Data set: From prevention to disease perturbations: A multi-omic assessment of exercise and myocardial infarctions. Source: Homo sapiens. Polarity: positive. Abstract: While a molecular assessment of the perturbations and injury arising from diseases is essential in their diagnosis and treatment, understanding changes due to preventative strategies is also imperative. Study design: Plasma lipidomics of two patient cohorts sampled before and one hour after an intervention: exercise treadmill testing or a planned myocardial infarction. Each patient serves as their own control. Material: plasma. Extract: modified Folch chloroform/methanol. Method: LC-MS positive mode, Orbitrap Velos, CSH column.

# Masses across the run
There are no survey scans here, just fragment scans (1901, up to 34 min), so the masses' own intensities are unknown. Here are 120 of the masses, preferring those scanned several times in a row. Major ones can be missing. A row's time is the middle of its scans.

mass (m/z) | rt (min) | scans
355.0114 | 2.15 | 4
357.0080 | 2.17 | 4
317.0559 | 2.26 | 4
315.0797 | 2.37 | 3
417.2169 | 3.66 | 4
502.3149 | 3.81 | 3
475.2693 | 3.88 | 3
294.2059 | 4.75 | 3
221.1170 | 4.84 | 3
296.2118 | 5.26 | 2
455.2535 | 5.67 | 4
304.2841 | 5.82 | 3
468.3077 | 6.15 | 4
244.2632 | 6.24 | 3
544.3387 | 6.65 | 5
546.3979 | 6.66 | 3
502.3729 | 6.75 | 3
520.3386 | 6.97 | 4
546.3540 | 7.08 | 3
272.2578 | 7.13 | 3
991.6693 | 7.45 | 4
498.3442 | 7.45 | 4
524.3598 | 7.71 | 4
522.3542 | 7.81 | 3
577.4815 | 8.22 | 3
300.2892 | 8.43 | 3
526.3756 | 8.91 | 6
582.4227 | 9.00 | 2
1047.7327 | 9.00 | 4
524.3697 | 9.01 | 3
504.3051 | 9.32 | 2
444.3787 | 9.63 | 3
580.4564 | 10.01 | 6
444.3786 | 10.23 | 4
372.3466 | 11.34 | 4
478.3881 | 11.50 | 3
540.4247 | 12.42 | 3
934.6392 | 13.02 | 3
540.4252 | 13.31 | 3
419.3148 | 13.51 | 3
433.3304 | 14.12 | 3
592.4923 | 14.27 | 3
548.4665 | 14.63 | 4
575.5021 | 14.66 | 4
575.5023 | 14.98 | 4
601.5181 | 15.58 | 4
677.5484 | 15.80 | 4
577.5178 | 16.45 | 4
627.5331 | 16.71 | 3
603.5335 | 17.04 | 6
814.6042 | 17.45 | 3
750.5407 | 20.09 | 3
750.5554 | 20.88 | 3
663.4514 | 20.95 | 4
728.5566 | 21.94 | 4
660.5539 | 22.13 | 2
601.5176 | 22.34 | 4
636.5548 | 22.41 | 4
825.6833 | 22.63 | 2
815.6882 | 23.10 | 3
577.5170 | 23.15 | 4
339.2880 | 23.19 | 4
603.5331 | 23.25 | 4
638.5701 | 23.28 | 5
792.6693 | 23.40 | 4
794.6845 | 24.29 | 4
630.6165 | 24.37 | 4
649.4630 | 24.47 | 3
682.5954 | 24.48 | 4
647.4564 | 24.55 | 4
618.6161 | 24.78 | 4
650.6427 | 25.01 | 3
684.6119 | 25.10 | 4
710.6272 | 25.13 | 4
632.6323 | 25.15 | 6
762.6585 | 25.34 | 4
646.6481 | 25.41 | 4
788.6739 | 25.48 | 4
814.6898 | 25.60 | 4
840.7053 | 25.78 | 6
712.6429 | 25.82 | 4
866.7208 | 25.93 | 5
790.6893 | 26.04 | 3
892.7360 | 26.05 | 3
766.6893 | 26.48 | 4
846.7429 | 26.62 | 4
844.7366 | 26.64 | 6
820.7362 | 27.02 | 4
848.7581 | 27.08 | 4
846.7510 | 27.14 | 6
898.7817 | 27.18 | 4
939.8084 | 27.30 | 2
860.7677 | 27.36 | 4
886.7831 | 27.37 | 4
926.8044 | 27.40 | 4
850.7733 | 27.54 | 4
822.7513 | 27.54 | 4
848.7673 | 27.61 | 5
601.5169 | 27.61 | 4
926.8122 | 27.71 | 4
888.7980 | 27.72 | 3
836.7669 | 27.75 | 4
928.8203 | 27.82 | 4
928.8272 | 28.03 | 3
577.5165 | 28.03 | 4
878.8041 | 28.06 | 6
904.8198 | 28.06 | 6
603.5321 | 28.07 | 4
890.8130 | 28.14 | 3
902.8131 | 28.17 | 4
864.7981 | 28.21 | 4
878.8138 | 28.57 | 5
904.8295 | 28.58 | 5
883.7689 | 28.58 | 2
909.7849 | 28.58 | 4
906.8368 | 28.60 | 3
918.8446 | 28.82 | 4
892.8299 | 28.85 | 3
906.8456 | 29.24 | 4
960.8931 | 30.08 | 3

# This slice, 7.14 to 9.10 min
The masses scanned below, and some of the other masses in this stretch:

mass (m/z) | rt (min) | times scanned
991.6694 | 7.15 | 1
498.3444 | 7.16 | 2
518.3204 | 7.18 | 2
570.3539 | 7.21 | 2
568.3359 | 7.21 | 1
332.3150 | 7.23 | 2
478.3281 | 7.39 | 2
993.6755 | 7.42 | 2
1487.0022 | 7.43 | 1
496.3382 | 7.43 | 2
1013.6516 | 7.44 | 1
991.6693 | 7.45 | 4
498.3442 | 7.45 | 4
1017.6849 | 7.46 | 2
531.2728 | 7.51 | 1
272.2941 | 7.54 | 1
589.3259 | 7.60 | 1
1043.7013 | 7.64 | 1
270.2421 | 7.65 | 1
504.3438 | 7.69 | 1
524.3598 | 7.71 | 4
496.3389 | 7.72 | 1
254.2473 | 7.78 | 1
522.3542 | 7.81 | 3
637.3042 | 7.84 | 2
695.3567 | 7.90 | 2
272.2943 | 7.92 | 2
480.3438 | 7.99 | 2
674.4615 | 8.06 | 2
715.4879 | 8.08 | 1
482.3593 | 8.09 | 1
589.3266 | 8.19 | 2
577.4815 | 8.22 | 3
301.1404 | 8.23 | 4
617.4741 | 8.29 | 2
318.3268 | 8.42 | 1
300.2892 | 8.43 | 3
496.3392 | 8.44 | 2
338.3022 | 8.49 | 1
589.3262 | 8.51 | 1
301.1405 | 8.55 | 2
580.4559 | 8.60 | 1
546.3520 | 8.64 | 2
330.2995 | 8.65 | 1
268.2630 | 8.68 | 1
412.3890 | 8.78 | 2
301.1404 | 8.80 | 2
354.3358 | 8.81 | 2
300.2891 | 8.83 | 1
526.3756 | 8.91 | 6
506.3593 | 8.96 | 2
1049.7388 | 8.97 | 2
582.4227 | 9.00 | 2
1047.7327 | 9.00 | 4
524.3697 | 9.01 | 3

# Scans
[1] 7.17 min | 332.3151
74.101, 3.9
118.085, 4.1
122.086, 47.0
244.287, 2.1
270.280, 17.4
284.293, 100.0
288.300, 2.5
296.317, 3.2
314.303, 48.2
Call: Ion formula probably C19H42NO3+. This scan alone may not settle the call.

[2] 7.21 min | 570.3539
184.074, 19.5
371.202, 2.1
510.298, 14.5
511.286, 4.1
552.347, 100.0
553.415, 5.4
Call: Ion formula probably C30H53NO7P+.

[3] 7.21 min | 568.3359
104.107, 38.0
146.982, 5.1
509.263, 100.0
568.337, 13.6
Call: C28H52NNaO7P+; most likely C28H52NO7P as [M+Na]+. No structure assigned. Class: Glycerophospholipids.
Annotated peaks: 568.337 C28H52NNaO7P+ precursor; 509.263 C25H43NaO7P+ loss of C3H9N; 146.982 C2H5NaO4P+; 104.107 C5H14NO+

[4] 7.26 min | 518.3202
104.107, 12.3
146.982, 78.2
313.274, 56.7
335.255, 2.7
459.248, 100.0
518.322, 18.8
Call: Tentatively the lipid LPC 16:0 (C24H50NO7P, [M+Na]+).
Annotated peaks: 518.322 C24H50NNaO7P+ precursor; 459.248 C21H41NaO7P+ loss of C3H9N; 313.274 C19H37O3+; 146.982 C2H5NaO4P+; 104.107 C5H14NO+

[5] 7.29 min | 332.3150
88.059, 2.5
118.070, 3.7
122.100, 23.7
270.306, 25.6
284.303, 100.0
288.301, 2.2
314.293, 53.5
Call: The ion is C19H42NO3+. This scan alone may not settle the call.

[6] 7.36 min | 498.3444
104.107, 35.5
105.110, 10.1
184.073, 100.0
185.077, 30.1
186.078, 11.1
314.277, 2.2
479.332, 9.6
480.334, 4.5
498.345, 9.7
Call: Ion formula probably C24H51NO7P+. The selected precursor is its M+2 isotope peak.

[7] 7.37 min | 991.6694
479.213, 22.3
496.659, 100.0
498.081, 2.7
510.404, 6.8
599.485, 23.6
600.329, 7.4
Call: The ion is C48H101N2O14P2+. This scan alone may not settle the call. Much of the strong signal is not assigned to this ion.

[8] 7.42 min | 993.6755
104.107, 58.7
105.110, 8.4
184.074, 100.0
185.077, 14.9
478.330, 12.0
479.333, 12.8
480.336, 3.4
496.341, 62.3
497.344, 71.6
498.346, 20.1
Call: Ion formula probably C48H101N2O14P2+. The selected precursor is its M+2 isotope peak.

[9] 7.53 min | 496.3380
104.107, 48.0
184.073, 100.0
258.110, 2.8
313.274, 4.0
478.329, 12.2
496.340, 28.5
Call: lysophosphatidylcholine; LPC 16:0; C24H50NO7P; [M+H]+.
Annotated peaks: 496.340 C24H51NO7P+ precursor; 478.329 C24H49NO6P+ loss of H2O; 313.274 C19H37O3+; 184.073 C5H15NO4P+; 104.107 C5H14NO+

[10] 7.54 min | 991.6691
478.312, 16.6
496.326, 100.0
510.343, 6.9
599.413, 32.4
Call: Elutes with scan 9, and the two masses fit one molecule, C24H50NO7P, as [M+H]+ there and [2M+H]+ here. The ion is then C48H101N2O14P2+.
Annotated peaks: 599.413 C28H59N2O11+

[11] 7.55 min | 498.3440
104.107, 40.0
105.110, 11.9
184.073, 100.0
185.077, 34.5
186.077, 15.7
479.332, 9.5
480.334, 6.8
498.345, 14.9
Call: Ion formula probably C24H51NO7P+. The selected precursor is its M+2 isotope peak.

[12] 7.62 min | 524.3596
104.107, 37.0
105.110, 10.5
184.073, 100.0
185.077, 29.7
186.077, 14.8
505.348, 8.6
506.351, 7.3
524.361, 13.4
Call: Ion formula probably C26H53NO7P+. The selected precursor is its M+2 isotope peak.

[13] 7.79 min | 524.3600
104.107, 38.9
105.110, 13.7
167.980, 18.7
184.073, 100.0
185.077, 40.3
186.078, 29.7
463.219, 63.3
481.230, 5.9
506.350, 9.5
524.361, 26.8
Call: The ion is C26H53NO7P+. The selected precursor is its M+2 isotope peak.

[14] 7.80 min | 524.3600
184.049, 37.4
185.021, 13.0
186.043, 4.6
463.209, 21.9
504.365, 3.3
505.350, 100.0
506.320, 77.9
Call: Ion formula probably C26H53NO7P+. The selected precursor is its M+2 isotope peak.

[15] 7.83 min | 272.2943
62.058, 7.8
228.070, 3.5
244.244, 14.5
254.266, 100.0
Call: Ion formula probably C17H38NO+.

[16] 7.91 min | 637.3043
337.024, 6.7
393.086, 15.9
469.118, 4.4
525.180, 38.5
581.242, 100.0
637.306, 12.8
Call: Candidate ion formulas, none certain: C29H49O15+ 0.84. If right, neutral C29H48O15, [M+H]+. Assuming C29H49O15+: fragments: 581.242 C25H41O15+, 525.180 C21H33O15+, 469.118 C17H25O15+, 393.086 C11H21O15+. Neutral losses: C4H8 to 581.242.

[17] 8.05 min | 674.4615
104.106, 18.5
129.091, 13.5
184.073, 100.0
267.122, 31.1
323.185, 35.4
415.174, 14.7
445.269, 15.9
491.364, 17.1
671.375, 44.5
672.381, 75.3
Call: Fragments with one fitting formula: 129.091 C7H13O2+, 104.106 C5H14NO+. Often a marker: 104.106 (choline); isomers are possible.

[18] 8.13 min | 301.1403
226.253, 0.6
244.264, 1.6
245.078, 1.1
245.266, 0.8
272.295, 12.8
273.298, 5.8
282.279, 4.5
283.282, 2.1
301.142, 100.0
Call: The ion is C16H22NaO4+. Another ion of the same compound would help confirm this.

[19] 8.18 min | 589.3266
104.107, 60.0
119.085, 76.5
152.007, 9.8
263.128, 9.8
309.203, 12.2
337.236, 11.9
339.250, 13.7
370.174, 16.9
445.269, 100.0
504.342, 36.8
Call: Fragments with one fitting formula: 119.085 C9H11+, 104.107 C5H14NO+. Often a marker: 104.107 (choline); isomers are possible.

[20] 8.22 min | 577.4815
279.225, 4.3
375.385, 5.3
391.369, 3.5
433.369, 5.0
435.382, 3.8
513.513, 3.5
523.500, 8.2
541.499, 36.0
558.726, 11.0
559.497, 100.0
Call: The ion is C36H65O5+. This scan alone may not settle the call. Much of the strong signal is not assigned to this ion.

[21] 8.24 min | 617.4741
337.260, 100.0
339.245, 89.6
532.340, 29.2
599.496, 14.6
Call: Ion formula probably C36H66NaO6+. This scan alone may not settle the call.

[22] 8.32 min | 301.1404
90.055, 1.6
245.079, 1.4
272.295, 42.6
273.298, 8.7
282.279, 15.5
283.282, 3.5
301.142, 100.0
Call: The ion is C16H22NaO4+. Another ion of the same compound would help confirm this.

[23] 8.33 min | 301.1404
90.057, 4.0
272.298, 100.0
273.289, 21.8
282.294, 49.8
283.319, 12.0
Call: The ion is C16H22NaO4+. Another ion of the same compound would help confirm this. Much of the strong signal is not assigned to this ion.

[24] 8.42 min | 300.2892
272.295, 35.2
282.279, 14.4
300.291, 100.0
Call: C18H38NO2+; most likely C18H37NO2 as [M+H]+. No structure assigned. This scan alone may not settle the call.
Annotated peaks: 300.291 C18H38NO2+ precursor; 282.279 C18H36NO+ loss of H2O; 272.295 C17H38NO+ loss of CO

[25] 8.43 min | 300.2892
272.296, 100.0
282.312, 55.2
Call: The ion is C18H38NO2+. This scan alone may not settle the call.

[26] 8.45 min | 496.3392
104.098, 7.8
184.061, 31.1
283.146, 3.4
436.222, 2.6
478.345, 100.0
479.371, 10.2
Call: The ion is C24H51NO7P+. This scan alone may not settle the call. Much of the strong signal is not assigned to this ion.

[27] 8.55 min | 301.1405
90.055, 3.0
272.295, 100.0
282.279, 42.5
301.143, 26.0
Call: Ion formula probably C16H22NaO4+.

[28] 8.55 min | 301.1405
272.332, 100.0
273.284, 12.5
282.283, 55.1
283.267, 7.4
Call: Ion formula probably C16H22NaO4+. Much of the strong signal is not assigned to this ion.

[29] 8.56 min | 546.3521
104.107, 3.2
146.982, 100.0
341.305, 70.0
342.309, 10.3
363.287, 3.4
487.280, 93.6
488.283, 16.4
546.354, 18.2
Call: Tentatively the lipid LPC 18:0 (C26H54NO7P, [M+Na]+).
Annotated peaks: 546.354 C26H54NNaO7P+ precursor; 487.280 C23H45NaO7P+ loss of C3H9N; 341.305 C21H41O3+; 146.982 C2H5NaO4P+

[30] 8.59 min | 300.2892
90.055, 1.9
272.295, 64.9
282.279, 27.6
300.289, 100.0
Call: C18H38NO2+; most likely C18H37NO2 as [M+H]+. No structure assigned.
Annotated peaks: 300.289 C18H38NO2+ precursor; 282.279 C18H36NO+ loss of H2O; 272.295 C17H38NO+ loss of CO

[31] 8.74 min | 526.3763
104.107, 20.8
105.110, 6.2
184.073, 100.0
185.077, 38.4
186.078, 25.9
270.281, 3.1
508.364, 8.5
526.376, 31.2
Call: The ion is C26H55NO7P+. The selected precursor is its M+2 isotope peak.

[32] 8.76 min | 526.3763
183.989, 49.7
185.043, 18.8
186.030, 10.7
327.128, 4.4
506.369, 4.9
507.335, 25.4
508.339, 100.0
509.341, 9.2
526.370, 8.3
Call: Ion formula probably C26H55NO7P+. The selected precursor is its M+2 isotope peak.

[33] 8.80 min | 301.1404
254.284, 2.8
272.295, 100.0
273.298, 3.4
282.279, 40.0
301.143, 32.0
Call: The ion is C16H22NaO4+. Another ion of the same compound would help confirm this.

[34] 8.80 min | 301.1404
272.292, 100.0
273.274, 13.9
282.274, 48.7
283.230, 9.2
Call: Ion formula probably C16H22NaO4+. Much of the strong signal is not assigned to this ion.

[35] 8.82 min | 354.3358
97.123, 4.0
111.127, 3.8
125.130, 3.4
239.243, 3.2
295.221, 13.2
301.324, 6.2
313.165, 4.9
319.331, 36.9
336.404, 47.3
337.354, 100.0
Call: Ion formula probably C22H44NO2+. Much of the strong signal is not assigned to this ion.

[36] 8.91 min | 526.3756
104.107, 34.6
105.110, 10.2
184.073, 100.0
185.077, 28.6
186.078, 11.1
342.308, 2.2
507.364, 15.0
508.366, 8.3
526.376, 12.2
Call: Ion formula probably C26H55NO7P+. The selected precursor is its M+2 isotope peak.

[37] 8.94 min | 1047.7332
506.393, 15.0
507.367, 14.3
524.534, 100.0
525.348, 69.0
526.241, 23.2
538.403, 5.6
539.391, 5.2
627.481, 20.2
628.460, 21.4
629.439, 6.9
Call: The ion is C52H109N2O14P2+. This scan alone may not settle the call. Much of the strong signal is not assigned to this ion.

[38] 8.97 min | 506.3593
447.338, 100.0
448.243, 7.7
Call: The ion is C26H53NO6P+. This scan alone may not settle the call.

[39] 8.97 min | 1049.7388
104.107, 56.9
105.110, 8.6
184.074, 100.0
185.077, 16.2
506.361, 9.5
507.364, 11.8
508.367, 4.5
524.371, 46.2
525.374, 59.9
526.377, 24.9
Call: The ion is C52H109N2O14P2+. The selected precursor is its M+2 isotope peak.

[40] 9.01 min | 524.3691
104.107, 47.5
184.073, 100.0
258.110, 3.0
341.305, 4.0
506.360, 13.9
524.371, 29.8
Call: LPC 18:0, C26H54NO7P, [M+H]+; lysophosphatidylcholine by its class-specific fragments.
Annotated peaks: 524.371 C26H55NO7P+ precursor; 506.360 C26H53NO6P+ loss of H2O; 341.305 C21H41O3+; 184.073 C5H15NO4P+; 104.107 C5H14NO+

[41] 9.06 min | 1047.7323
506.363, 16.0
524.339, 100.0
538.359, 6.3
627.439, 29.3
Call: Elutes with scan 40, and together they fit one molecule, C26H54NO7P, as [M+H]+ there and [2M+H]+ here. The ion is then C52H109N2O14P2+.

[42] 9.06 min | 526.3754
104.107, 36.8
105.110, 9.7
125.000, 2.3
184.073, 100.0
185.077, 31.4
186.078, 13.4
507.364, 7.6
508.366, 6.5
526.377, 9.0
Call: Ion formula probably C26H55NO7P+. The selected precursor is its M+2 isotope peak.

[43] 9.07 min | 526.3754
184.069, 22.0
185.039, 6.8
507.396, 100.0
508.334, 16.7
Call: Ion formula probably C26H55NO7P+. The selected precursor is its M+2 isotope peak.

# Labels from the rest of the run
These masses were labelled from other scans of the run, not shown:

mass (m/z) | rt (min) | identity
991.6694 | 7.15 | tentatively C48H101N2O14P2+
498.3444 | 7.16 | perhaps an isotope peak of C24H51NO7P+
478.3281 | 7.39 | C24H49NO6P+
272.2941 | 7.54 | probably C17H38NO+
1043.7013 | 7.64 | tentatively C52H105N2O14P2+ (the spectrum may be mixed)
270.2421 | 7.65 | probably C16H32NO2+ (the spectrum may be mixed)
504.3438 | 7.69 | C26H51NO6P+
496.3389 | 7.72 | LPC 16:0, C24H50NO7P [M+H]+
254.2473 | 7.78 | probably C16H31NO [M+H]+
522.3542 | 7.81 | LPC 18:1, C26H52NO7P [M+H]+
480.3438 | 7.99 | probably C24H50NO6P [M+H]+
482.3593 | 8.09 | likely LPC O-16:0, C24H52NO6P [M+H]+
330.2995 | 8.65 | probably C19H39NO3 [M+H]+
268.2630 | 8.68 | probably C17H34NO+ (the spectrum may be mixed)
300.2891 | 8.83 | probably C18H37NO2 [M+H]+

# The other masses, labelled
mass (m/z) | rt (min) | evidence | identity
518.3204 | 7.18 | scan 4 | tentatively LPC 16:0, C24H50NO7P [M+Na]+
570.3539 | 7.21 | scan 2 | tentatively C30H53NO7P+
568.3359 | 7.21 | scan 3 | probably C28H52NO7P [M+Na]+
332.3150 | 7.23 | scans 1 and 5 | tentatively C19H42NO3+
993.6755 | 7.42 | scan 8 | perhaps an isotope peak of C48H101N2O14P2+
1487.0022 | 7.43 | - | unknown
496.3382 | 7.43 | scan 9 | LPC 16:0, C24H50NO7P [M+H]+
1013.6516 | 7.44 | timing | probably [2M+Na]+ of the molecule that gives 496.3382 (LPC 16:0)
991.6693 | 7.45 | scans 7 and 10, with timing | probably [2M+H]+ of the molecule that gives 496.3382 (LPC 16:0)
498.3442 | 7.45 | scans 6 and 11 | perhaps an isotope peak of C24H51NO7P+
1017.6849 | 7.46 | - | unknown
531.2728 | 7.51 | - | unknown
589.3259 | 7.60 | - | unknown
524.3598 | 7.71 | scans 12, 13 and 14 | perhaps an isotope peak of C26H53NO7P+
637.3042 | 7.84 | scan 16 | unknown
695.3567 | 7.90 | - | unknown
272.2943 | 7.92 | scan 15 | tentatively C17H38NO+
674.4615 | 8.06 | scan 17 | unknown
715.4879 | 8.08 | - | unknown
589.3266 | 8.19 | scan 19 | unknown
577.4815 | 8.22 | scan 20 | probably C36H65O5+ (the spectrum may be mixed)
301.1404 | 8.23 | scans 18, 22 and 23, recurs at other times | probably C16H22NaO4+ (perhaps background, or a peak's tail)
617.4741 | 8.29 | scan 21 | tentatively C36H66NaO6+
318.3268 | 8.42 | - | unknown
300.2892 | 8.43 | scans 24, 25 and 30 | probably C18H37NO2 [M+H]+
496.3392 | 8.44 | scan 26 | probably C24H51NO7P+ (the spectrum may be mixed)
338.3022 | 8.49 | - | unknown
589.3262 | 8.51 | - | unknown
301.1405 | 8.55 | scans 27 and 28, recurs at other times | tentatively C16H22NaO4+ (perhaps background, or a peak's tail)
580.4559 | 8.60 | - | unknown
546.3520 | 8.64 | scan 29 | tentatively LPC 18:0, C26H54NO7P [M+Na]+
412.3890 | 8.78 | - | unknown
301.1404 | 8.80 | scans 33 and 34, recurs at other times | probably C16H22NaO4+ (perhaps background, or a peak's tail)
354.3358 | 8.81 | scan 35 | tentatively C22H44NO2+ (the spectrum may be mixed)
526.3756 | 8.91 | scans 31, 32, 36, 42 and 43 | perhaps an isotope peak of C26H55NO7P+
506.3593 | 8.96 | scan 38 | probably C26H53NO6P+
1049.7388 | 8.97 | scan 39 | perhaps an isotope peak of C52H109N2O14P2+
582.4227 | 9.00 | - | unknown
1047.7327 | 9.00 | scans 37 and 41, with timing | probably [2M+H]+ of the molecule that gives 524.3697 (LPC 18:0)
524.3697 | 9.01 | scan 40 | LPC 18:0, C26H54NO7P [M+H]+

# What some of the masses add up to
- At 7.43 min, 3 masses probably come from one molecule, LPC 16:0 (C24H50NO7P): 496.3382 [M+H]+, 991.6693 [2M+H]+ and 1013.6516 [2M+Na]+.
- At 9.01 min, 2 masses probably come from one molecule, LPC 18:0 (C26H54NO7P): 524.3697 [M+H]+ and 1047.7327 [2M+H]+.